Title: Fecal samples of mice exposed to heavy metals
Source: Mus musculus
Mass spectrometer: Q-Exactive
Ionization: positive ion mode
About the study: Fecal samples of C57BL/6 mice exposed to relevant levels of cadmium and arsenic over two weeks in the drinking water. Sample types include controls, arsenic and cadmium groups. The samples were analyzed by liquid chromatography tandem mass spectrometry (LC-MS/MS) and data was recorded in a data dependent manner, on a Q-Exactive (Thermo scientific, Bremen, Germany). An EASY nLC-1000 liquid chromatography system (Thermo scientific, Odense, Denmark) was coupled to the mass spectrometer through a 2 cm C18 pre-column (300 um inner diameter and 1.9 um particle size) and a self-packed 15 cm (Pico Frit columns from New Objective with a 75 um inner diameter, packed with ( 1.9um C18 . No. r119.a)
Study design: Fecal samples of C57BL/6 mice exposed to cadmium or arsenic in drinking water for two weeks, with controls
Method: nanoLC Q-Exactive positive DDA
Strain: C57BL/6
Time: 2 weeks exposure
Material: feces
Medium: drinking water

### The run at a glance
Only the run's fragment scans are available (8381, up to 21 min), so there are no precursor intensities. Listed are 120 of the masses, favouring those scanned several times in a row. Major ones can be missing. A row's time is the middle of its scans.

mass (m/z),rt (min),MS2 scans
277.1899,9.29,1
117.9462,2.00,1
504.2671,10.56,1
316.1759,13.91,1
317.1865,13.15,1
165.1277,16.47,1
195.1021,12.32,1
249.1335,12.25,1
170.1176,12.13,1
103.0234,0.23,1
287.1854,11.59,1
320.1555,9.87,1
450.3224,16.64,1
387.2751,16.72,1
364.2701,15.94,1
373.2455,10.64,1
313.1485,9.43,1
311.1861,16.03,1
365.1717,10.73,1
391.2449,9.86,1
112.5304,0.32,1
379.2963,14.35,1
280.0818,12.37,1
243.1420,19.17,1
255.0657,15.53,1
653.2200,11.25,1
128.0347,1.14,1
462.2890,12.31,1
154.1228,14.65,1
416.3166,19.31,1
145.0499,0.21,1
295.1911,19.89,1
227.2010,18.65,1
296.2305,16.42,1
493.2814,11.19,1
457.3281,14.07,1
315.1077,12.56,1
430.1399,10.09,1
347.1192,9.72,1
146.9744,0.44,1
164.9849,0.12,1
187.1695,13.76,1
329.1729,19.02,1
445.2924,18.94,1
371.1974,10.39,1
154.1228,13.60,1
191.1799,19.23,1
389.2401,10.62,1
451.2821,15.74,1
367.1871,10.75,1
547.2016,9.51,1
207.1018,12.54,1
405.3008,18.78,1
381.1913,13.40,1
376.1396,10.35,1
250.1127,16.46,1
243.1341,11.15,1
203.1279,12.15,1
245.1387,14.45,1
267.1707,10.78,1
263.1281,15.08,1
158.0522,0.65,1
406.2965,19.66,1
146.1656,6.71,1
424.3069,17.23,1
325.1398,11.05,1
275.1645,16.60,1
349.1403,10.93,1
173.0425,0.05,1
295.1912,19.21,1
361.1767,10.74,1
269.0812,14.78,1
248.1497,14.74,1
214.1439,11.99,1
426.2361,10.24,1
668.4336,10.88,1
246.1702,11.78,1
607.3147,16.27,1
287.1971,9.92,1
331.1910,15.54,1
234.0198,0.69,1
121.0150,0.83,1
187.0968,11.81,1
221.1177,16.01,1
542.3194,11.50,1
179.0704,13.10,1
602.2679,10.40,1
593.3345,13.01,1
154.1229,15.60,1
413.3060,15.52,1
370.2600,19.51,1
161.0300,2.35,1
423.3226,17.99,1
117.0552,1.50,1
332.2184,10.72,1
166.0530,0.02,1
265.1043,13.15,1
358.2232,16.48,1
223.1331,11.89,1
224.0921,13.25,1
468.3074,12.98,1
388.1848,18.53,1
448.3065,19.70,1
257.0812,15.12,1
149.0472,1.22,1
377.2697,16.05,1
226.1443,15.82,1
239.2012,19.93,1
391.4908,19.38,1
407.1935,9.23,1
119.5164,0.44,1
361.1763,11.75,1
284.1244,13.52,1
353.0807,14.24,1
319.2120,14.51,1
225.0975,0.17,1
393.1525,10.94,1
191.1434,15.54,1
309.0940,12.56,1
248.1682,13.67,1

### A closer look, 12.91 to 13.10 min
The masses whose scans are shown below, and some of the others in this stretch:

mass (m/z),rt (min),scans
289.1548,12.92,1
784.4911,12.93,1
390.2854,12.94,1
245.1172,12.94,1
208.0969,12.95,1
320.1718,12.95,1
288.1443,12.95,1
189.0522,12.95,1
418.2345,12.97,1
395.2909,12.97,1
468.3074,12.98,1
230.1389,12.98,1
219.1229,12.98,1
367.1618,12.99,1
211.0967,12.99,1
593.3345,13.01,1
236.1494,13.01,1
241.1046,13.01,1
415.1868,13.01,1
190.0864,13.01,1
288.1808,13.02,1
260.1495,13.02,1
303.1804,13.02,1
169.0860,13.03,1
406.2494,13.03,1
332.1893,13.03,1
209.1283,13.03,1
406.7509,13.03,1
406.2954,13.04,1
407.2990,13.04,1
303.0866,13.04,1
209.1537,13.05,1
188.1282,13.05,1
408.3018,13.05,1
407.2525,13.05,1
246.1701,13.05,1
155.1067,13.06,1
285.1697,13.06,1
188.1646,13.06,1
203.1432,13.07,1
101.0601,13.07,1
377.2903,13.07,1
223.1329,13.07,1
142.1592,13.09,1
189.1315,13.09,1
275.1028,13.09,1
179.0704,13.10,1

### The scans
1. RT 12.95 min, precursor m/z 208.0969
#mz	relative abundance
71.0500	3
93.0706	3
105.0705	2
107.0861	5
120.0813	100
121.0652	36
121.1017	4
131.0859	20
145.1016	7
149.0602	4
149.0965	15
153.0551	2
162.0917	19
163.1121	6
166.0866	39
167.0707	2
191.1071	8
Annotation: [M+H]+ of C11H13NO3; a weak lead is N-acetylphenylalanine, CC(=O)NC(Cc1ccccc1)C(=O)O or something close to it. Confidence 0.68. Class: Carboxylic acids and derivatives.
Possible structures for C11H13NO3 [M+H]+ (probability):
N-acetylphenylalanine, CC(=O)NC(Cc1ccccc1)C(=O)O, p=0.31
not listed, p=0.69
Peak formulas, by exact mass:
m/z 166.0866 C9H12NO2+ (C2H2O lost)
m/z 162.0917 C10H12NO+ (CH2O2 lost)
m/z 149.0965 C10H13O+ (CHNO2 lost)
m/z 149.0602 C9H9O2+ (C2H5NO lost)
m/z 131.0859 C10H11+ (CH3NO3 lost)
m/z 121.0652 C8H9O+ (C3H5NO2 lost)
m/z 120.0813 C8H10N+ (C3H4O3 lost)
m/z 107.0861 C8H11+ (C3H3NO3 lost)

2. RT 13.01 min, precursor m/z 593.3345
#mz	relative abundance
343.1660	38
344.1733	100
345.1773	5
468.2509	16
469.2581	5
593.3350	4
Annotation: Likely formula C33H44N4O6 ([M+H]+, ion C33H45N4O6+).

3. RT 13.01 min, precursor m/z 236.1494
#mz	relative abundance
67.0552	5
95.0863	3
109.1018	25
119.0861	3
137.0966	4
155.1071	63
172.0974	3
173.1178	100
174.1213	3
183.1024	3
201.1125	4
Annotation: [M+NH4]+ of C10H18O5; best candidate, uncertain: 2-Hydroxydecanedioic acid, O=C(O)CCCCCCCC(O)C(=O)O. Confidence 0.53.
Possible structures for C10H18O5 [M+NH4]+ (probability):
2-Hydroxydecanedioic acid, O=C(O)CCCCCCCC(O)C(=O)O, p=0.53
not listed, p=0.47
Peak formulas, by exact mass:
m/z 201.1125 C10H17O4+ (H2O + NH3 lost)
m/z 173.1178 C9H17O3+ (CH5NO2 lost)
m/z 155.1071 C9H15O2+
m/z 137.0966 C9H13O+
m/z 109.1018 C8H13+
m/z 67.0552 C5H7+

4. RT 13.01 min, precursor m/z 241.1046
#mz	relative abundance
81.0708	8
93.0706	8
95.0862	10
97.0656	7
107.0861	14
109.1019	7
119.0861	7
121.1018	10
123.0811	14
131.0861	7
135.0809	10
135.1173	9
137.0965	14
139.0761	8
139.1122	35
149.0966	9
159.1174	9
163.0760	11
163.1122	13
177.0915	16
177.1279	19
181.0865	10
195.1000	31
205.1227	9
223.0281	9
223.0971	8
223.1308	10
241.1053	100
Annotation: Appears at about the same time as scan 3, and the two masses fit one molecule, C10H18O5, as [M+NH4]+ there and [M+Na]+ here. The ion is then C10H18NaO5+.
Peak formulas, by exact mass:
m/z 241.1053 C10H18NaO5+ (precursor)
m/z 195.1000 C9H16NaO3+ (CH2O2 lost)
m/z 181.0865 C10H13O3+
m/z 163.0760 C10H11O2+
m/z 149.0966 C10H13O+
m/z 139.1122 C9H15O+ (CH3NaO4 lost)
m/z 139.0761 C8H11O2+
m/z 137.0965 C9H13O+
m/z 135.0809 C9H11O+
m/z 131.0861 C10H11+
m/z 123.0811 C8H11O+
m/z 121.1018 C9H13+
m/z 119.0861 C9H11+
m/z 109.1019 C8H13+ (C2H5NaO5 lost)
m/z 107.0861 C8H11+
m/z 97.0656 C6H9O+ (C4H9NaO4 lost)
m/z 95.0862 C7H11+ (C3H7NaO5 lost)
m/z 93.0706 C7H9+
m/z 81.0708 C6H9+ (C4H9NaO5 lost)

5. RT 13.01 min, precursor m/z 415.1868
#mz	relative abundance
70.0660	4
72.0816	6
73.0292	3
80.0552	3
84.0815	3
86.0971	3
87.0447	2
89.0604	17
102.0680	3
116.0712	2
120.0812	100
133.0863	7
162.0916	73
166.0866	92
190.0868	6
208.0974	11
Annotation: Elutes with scan 1, and together they fit one molecule, C11H13NO3, as [M+H]+ there and [2M+H]+ here. So this ion is probably C22H27N2O6+.
Peak formulas, by exact mass:
m/z 208.0974 C11H14NO3+
m/z 190.0868 C11H12NO2+
m/z 166.0866 C9H12NO2+
m/z 162.0916 C10H12NO+
m/z 120.0812 C8H10N+
m/z 72.0816 C4H10N+

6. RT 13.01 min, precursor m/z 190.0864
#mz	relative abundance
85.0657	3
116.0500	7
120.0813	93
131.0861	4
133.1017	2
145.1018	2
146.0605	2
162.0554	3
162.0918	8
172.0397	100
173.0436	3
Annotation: The ion is C11H12NO2+.

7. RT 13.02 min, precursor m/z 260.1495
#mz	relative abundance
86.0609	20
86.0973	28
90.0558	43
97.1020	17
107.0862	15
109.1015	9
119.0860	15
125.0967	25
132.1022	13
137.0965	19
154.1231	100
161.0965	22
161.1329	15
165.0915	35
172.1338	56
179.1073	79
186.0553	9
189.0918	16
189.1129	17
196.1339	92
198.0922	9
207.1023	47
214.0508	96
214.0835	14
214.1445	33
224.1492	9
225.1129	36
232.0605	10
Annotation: Likely formula C12H21NO5 ([M+H]+, ion C12H22NO5+). Confidence 0.92. Class: Carboxylic acids and derivatives.
Possible structures for C12H21NO5 [M+H]+ (probability):
CC(NC(=O)CCCCCCCC(=O)O)C(=O)O (in silico), p=0.21
not listed, p=0.79
Peak formulas, by exact mass:
m/z 225.1129 C12H17O4+ (H2O + NH3 lost)
m/z 214.1445 C11H20NO3+ (CH2O2 lost)
m/z 207.1023 C12H15O3+ (2 H2O + NH3 lost)
m/z 196.1339 C11H18NO2+ (CH2O2 + H2O lost)
m/z 189.1129 C9H17O4+ (C3H5NO lost)
m/z 189.0918 C12H13O2+
m/z 179.1073 C11H15O2+
m/z 172.1338 C9H18NO2+ (C3H4O3 lost)
m/z 165.0915 C10H13O2+
m/z 161.0965 C11H13O+
m/z 154.1231 C9H16NO+ (C3H6O4 lost)
m/z 137.0965 C9H13O+ (C3H9NO4 lost)
m/z 132.1022 C6H14NO2+ (C6H8O3 lost)
m/z 125.0967 C8H13O+ (C4H9NO4 lost)
m/z 119.0860 C9H11+
m/z 109.1015 C8H13+ (C4H9NO5 lost)
m/z 107.0862 C8H11+ (C4H11NO5 lost)
m/z 97.1020 C7H13+ (C5H9NO5 lost)
m/z 90.0558 C3H8NO2+ (C9H14O3 lost)
m/z 86.0973 C5H12N+ (C7H10O5 lost)
m/z 86.0609 C4H8NO+ (C8H14O4 lost)

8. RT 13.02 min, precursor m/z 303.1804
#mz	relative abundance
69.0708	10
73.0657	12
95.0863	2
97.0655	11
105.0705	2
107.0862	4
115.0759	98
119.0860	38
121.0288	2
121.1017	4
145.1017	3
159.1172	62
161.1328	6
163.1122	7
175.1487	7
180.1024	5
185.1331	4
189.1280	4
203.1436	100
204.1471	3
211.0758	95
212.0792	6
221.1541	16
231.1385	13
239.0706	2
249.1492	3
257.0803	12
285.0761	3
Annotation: Likely formula C15H26O6 ([M+H]+, ion C15H27O6+). Confidence 0.73.
Peak formulas, by exact mass:
m/z 231.1385 C15H19O2+
m/z 221.1541 C14H21O2+
m/z 203.1436 C14H19O+
m/z 189.1280 C13H17O+
m/z 185.1331 C14H17+
m/z 175.1487 C13H19+
m/z 163.1122 C11H15O+
m/z 161.1328 C12H17+
m/z 159.1172 C12H15+
m/z 121.1017 C9H13+ (C6H14O6 lost)
m/z 119.0860 C9H11+
m/z 115.0759 C6H11O2+ (C9H16O4 lost)
m/z 107.0862 C8H11+ (C7H16O6 lost)
m/z 97.0655 C6H9O+
m/z 73.0657 C4H9O+
m/z 69.0708 C5H9+

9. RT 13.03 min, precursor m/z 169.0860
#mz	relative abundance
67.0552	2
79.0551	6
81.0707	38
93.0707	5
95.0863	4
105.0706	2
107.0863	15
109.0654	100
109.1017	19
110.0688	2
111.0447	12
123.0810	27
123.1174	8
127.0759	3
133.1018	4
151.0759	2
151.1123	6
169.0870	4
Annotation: Likely formula C9H12O3 ([M+H]+, ion C9H13O3+). Confidence 0.92.
Possible structures for C9H12O3 [M+H]+ (probability):
3-methyl-2-(3-oxobutyl)-2H-furan-5-one, CC(=O)CCC1OC(=O)C=C1C, p=0.22
3,5-dimethyl-5-(2-oxopropyl)furan-2-one, CC(=O)CC1(C)C=C(C)C(=O)O1, p=0.10
CC(=O)CCC1=C(C)COC1=O (in silico), p=0.05
not listed, p=0.63
Peak formulas, by exact mass:
m/z 169.0870 C9H13O3+ (precursor)
m/z 123.0810 C8H11O+ (CH2O2 lost)
m/z 111.0447 C6H7O2+ (C3H6O lost)
m/z 109.0654 C7H9O+ (C2H4O2 lost)
m/z 107.0863 C8H11+ (CH2O3 lost)
m/z 95.0863 C7H11+ (C2H2O3 lost)
m/z 93.0707 C7H9+ (C2H4O3 lost)
m/z 81.0707 C6H9+ (C3H4O3 lost)
m/z 79.0551 C6H7+ (C3H6O3 lost)

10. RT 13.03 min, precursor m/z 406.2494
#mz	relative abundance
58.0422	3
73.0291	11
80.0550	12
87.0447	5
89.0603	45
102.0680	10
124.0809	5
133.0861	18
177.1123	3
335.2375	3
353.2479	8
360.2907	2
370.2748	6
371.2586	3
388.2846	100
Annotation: Low-mass fragments fit 89.0603 C4H9O2+, 73.0291 C3H5O2+. No formula scored well. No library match.

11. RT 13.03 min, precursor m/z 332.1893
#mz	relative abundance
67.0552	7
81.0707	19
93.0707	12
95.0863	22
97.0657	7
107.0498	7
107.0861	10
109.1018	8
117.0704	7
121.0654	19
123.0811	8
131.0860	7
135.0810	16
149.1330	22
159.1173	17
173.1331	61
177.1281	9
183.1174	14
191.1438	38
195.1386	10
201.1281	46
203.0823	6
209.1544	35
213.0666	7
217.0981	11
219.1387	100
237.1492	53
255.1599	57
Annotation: The ion is C16H30NO4S+. Confidence 0.90.
Peak formulas, by exact mass:
m/z 255.1599 C14H23O4+ (C2H7NS lost)
m/z 237.1492 C14H21O3+
m/z 219.1387 C14H19O2+
m/z 209.1544 C13H21O2+ (C3H9NO2S lost)
m/z 201.1281 C14H17O+
m/z 195.1386 C12H19O2+ (C4H11NO2S lost)
m/z 191.1438 C13H19O+
m/z 183.1174 C14H15+
m/z 177.1281 C12H17O+
m/z 173.1331 C13H17+
m/z 159.1173 C12H15+
m/z 149.1330 C11H17+ (C5H13NO4S lost)
m/z 135.0810 C9H11O+
m/z 131.0860 C10H11+
m/z 123.0811 C8H11O+
m/z 121.0654 C8H9O+
m/z 117.0704 C9H9+
m/z 109.1018 C8H13+
m/z 107.0861 C8H11+
m/z 107.0498 C7H7O+
m/z 97.0657 C6H9O+
m/z 95.0863 C7H11+
m/z 93.0707 C7H9+
m/z 81.0707 C6H9+
m/z 67.0552 C5H7+

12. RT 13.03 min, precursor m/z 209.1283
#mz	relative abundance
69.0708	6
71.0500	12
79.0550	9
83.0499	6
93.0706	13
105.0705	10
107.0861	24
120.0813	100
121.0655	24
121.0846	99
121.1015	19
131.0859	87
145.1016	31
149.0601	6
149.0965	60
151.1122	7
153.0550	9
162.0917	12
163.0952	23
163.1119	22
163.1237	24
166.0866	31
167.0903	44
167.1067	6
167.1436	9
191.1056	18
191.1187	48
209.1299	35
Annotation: Mass differences fit H2O to 191.1187, CH2O2 to 163.1237. Low-mass fragments fit 163.1237 C10H15N2+, 131.0859 C10H11+, 121.1015 C9H13+, 121.0655 C8H9O+, 120.0813 C8H10N+, 107.0861 C8H11+, 105.0705 C8H9+, 93.0706 C7H9+, 83.0499 C5H7O+, 79.0550 C6H7+, 71.0500 C4H7O+, 69.0708 C5H9+. No formula scored well. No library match.

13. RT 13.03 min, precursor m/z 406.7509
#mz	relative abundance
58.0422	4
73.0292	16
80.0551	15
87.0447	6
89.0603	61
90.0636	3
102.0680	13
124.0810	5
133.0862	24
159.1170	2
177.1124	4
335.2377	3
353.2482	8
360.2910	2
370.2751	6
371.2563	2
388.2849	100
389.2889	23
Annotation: Low-mass fragments fit 89.0603 C4H9O2+, 87.0447 C4H7O2+, 73.0292 C3H5O2+. No formula scored well. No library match.

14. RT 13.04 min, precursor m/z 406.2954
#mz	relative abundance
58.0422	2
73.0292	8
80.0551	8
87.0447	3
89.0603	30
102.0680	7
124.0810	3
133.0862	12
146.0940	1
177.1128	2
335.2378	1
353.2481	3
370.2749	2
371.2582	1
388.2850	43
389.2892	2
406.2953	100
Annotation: Low-mass fragments fit 89.0603 C4H9O2+, 87.0447 C4H7O2+, 73.0292 C3H5O2+. No formula scored well. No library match.

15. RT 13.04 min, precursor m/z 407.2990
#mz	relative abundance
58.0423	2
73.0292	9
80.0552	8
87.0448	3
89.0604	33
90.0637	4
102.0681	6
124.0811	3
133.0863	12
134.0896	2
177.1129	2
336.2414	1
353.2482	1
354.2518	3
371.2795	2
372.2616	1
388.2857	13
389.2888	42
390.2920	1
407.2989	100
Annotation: Mass differences fit H2O to 389.2888. Low-mass fragments fit 89.0604 C4H9O2+, 87.0448 C4H7O2+, 73.0292 C3H5O2+. No formula scored well. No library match.

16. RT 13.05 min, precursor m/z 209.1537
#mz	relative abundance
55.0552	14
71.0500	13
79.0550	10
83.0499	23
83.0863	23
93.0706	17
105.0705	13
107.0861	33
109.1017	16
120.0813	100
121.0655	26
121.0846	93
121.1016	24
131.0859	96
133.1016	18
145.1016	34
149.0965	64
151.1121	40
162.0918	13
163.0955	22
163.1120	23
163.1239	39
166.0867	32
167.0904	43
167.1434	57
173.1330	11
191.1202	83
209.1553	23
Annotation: Mass differences fit 2 H2O to 173.1330, C2H2O to 167.1434, C2H6O to 163.1120. Low-mass fragments fit 163.1239 C10H15N2+, 133.1016 C10H13+, 121.1016 C9H13+, 121.0655 C8H9O+, 109.1017 C8H13+, 107.0861 C8H11+, 105.0705 C8H9+, 93.0706 C7H9+, 83.0863 C6H11+, 83.0499 C5H7O+, 79.0550 C6H7+, 71.0500 C4H7O+, 55.0552 C4H7+. No formula scored well. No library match.

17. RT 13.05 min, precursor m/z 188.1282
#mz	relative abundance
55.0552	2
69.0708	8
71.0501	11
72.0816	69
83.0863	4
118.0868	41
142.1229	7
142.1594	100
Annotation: Likely formula C9H17NO3 ([M+H]+, ion C9H18NO3+). Confidence 0.98. Class: Carboxylic acids and derivatives.
Peak formulas, by exact mass:
m/z 142.1229 C8H16NO+ (CH2O2 lost)
m/z 118.0868 C5H12NO2+ (C4H6O lost)
m/z 72.0816 C4H10N+ (C5H8O3 lost)
m/z 71.0501 C4H7O+ (C5H11NO2 lost)
m/z 69.0708 C5H9+ (C4H9NO3 lost)

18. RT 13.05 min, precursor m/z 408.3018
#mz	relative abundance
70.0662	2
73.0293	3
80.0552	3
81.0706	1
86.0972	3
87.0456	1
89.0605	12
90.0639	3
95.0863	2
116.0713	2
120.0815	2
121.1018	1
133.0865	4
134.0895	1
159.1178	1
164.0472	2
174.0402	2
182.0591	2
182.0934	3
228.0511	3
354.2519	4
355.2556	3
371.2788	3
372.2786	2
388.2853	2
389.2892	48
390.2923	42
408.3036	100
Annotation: Mass differences fit H2O to 390.2923. Low-mass fragments fit 133.0865 C6H13O3+, 89.0605 C4H9O2+, 86.0972 C5H12N+, 73.0293 C3H5O2+. No formula scored well. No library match.

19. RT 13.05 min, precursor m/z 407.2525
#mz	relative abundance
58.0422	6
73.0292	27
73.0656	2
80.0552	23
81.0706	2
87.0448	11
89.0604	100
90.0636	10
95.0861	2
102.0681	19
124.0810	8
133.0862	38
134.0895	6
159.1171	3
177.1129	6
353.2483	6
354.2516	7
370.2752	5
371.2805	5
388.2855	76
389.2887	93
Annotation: Low-mass fragments fit 89.0604 C4H9O2+, 87.0448 C4H7O2+, 73.0292 C3H5O2+. No formula scored well. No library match.

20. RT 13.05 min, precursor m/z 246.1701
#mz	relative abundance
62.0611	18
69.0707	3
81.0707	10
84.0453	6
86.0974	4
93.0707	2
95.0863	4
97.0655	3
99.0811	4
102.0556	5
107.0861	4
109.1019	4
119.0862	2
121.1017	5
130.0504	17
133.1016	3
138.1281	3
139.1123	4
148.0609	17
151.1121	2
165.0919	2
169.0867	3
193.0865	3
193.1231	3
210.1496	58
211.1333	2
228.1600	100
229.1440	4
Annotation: The ion is C12H24NO4+. Confidence 1.00.
Peak formulas, by exact mass:
m/z 229.1440 C12H21O4+ (NH3 lost)
m/z 228.1600 C12H22NO3+ (H2O lost)
m/z 210.1496 C12H20NO2+ (2 H2O lost)
m/z 148.0609 C5H10NO4+ (C7H14 lost)
m/z 139.1123 C9H15O+ (C3H9NO3 lost)
m/z 130.0504 C5H8NO3+ (C7H16O lost)
m/z 121.1017 C9H13+
m/z 107.0861 C8H11+
m/z 102.0556 C4H8NO2+ (C8H16O2 lost)
m/z 99.0811 C6H11O+ (C6H13NO3 lost)
m/z 86.0974 C5H12N+ (C7H12O4 lost)
m/z 84.0453 C4H6NO+ (C8H18O3 lost)
m/z 81.0707 C6H9+ (C6H15NO4 lost)
m/z 62.0611 C2H8NO+ (C10H16O3 lost)

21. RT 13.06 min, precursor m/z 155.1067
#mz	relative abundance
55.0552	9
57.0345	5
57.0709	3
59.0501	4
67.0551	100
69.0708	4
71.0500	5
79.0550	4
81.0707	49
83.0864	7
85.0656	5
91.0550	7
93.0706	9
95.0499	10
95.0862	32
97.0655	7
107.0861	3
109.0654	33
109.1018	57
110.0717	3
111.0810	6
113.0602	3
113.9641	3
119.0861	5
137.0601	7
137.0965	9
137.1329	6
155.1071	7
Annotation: The ion is C9H15O2+. May be an in-source fragment. Confidence 1.00.
Peak formulas, by exact mass:
m/z 155.1071 C9H15O2+ (precursor)
m/z 137.0965 C9H13O+ (H2O lost)
m/z 119.0861 C9H11+ (2 H2O lost)
m/z 111.0810 C7H11O+ (C2H4O lost)
m/z 109.1018 C8H13+ (CH2O2 lost)
m/z 109.0654 C7H9O+ (C2H6O lost)
m/z 97.0655 C6H9O+ (C3H6O lost)
m/z 95.0862 C7H11+ (C2H4O2 lost)
m/z 95.0499 C6H7O+ (C3H8O lost)
m/z 93.0706 C7H9+ (C2H6O2 lost)
m/z 91.0550 C7H7+
m/z 85.0656 C5H9O+ (C4H6O lost)
m/z 83.0864 C6H11+ (C3H4O2 lost)
m/z 81.0707 C6H9+ (C3H6O2 lost)
m/z 79.0550 C6H7+ (C3H8O2 lost)
m/z 71.0500 C4H7O+ (C5H8O lost)
m/z 69.0708 C5H9+ (C4H6O2 lost)
m/z 67.0551 C5H7+ (C4H8O2 lost)
m/z 57.0345 C3H5O+ (C6H10O lost)
m/z 55.0552 C4H7+ (C5H8O2 lost)

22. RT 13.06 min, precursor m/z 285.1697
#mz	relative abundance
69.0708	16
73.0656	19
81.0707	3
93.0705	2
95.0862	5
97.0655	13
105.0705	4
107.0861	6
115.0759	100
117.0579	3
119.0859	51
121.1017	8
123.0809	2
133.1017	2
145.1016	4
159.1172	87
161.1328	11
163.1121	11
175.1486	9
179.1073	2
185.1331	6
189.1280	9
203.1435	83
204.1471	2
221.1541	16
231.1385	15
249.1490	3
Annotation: Likely formula C15H24O5 ([M+H]+, ion C15H25O5+). Confidence 0.77.
Peak formulas, by exact mass:
m/z 231.1385 C15H19O2+ (3 H2O lost)
m/z 221.1541 C14H21O2+ (CH2O2 + H2O lost)
m/z 203.1435 C14H19O+
m/z 189.1280 C13H17O+
m/z 185.1331 C14H17+
m/z 175.1486 C13H19+ (C2H6O5 lost)
m/z 163.1121 C11H15O+ (C4H10O4 lost)
m/z 161.1328 C12H17+ (C3H8O5 lost)
m/z 159.1172 C12H15+
m/z 121.1017 C9H13+ (C6H12O5 lost)
m/z 119.0859 C9H11+ (C6H14O5 lost)
m/z 115.0759 C6H11O2+ (C9H14O3 lost)
m/z 107.0861 C8H11+ (C7H14O5 lost)
m/z 97.0655 C6H9O+ (C9H16O4 lost)
m/z 95.0862 C7H11+ (C8H14O5 lost)
m/z 73.0656 C4H9O+
m/z 69.0708 C5H9+

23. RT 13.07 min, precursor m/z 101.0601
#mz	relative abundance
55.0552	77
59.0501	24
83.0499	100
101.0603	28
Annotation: Likely formula C5H8O2 ([M+H]+, ion C5H9O2+). Confidence 0.95. Class: Lactones.
Possible structures for C5H8O2 [M+H]+ (probability):
5-valerolactone, O=C1CCCCO1, p=0.47
pent-2-enoic acid, CCC=CC(=O)O, p=0.09
4-ethyloxetan-2-one, CCC1CC(=O)O1, p=0.05
not listed, p=0.39
Peak formulas, by exact mass:
m/z 101.0603 C5H9O2+ (precursor)
m/z 83.0499 C5H7O+ (H2O lost)
m/z 59.0501 C3H7O+ (C2H2O lost)
m/z 55.0552 C4H7+ (CH2O2 lost)

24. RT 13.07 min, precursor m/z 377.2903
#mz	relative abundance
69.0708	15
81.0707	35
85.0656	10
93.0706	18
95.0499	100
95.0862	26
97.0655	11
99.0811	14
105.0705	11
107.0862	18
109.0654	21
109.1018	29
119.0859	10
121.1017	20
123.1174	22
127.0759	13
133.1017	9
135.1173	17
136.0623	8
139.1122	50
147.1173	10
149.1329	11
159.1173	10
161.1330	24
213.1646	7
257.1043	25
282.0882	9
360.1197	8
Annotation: The ion is C20H41O6+. Another ion of the same compound would help confirm this. Confidence 0.90.
Peak formulas, by exact mass:
m/z 161.1330 C12H17+
m/z 159.1173 C12H15+
m/z 149.1329 C11H17+
m/z 147.1173 C11H15+
m/z 139.1122 C9H15O+
m/z 135.1173 C10H15+
m/z 133.1017 C10H13+
m/z 127.0759 C7H11O2+
m/z 123.1174 C9H15+
m/z 121.1017 C9H13+
m/z 119.0859 C9H11+
m/z 109.1018 C8H13+
m/z 109.0654 C7H9O+
m/z 107.0862 C8H11+
m/z 105.0705 C8H9+
m/z 99.0811 C6H11O+
m/z 97.0655 C6H9O+
m/z 95.0862 C7H11+
m/z 95.0499 C6H7O+
m/z 93.0706 C7H9+
m/z 85.0656 C5H9O+
m/z 81.0707 C6H9+
m/z 69.0708 C5H9+

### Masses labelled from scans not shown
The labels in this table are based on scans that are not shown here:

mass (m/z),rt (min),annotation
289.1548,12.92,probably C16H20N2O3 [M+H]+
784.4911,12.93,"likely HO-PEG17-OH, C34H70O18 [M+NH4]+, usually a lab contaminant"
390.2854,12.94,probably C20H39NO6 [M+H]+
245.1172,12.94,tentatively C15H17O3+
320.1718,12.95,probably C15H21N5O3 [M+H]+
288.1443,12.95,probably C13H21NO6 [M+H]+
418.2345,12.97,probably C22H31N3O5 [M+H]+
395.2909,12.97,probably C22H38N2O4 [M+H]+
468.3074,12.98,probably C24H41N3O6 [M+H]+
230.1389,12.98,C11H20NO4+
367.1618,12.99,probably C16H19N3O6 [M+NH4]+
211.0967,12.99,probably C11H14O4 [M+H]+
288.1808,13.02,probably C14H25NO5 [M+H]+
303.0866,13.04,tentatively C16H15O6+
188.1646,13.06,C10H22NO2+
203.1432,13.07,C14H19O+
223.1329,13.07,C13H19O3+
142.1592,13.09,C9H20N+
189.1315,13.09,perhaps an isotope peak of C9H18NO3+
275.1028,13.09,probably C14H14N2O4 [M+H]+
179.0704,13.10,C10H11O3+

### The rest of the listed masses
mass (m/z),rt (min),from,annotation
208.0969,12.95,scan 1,"tentatively N-acetylphenylalanine or an isomer, C11H13NO3 [M+H]+"
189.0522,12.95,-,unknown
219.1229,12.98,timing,probably [M+H]+ of the molecule that gives 236.1494 (tentatively 2-Hydroxydecanedioic acid)
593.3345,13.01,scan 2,probably C33H44N4O6 [M+H]+
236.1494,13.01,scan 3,"tentatively 2-Hydroxydecanedioic acid, C10H18O5 [M+NH4]+"
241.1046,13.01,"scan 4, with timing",probably [M+Na]+ of the molecule that gives 236.1494 (tentatively 2-Hydroxydecanedioic acid)
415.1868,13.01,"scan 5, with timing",probably [2M+H]+ of the molecule that gives 208.0969 (tentatively N-acetylphenylalanine or an isomer)
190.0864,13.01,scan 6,probably C11H12NO2+
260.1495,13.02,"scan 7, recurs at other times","probably C12H21NO5 [M+H]+ (perhaps background, or a peak's tail)"
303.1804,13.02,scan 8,probably C15H26O6 [M+H]+
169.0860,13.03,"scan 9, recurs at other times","probably C9H12O3 [M+H]+ (perhaps background, or a peak's tail)"
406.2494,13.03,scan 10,unknown
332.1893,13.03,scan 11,C16H30NO4S+
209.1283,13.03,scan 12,unknown
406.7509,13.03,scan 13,unknown
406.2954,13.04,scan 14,unknown
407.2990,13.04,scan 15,unknown
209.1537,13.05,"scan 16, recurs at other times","unknown (perhaps background, or a peak's tail)"
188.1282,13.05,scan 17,probably C9H17NO3 [M+H]+
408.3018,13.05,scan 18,unknown
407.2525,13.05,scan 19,unknown
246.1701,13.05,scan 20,C12H24NO4+
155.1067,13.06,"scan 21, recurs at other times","C9H15O2+ (perhaps background, or a peak's tail)"
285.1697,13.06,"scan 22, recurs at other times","probably C15H24O5 [M+H]+ (perhaps background, or a peak's tail)"
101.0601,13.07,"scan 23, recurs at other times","probably C5H8O2 [M+H]+ (perhaps background, or a peak's tail)"
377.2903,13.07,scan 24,probably C20H41O6+

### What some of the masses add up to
- At 12.95 min, 2 masses probably come from one molecule, tentatively N-acetylphenylalanine or an isomer (C11H13NO3): 208.0969 [M+H]+ and 415.1868 [2M+H]+.
- At 13.01 min, 3 masses probably come from one molecule, tentatively 2-Hydroxydecanedioic acid (C10H18O5): 236.1494 [M+NH4]+, 219.1229 [M+H]+ and 241.1046 [M+Na]+.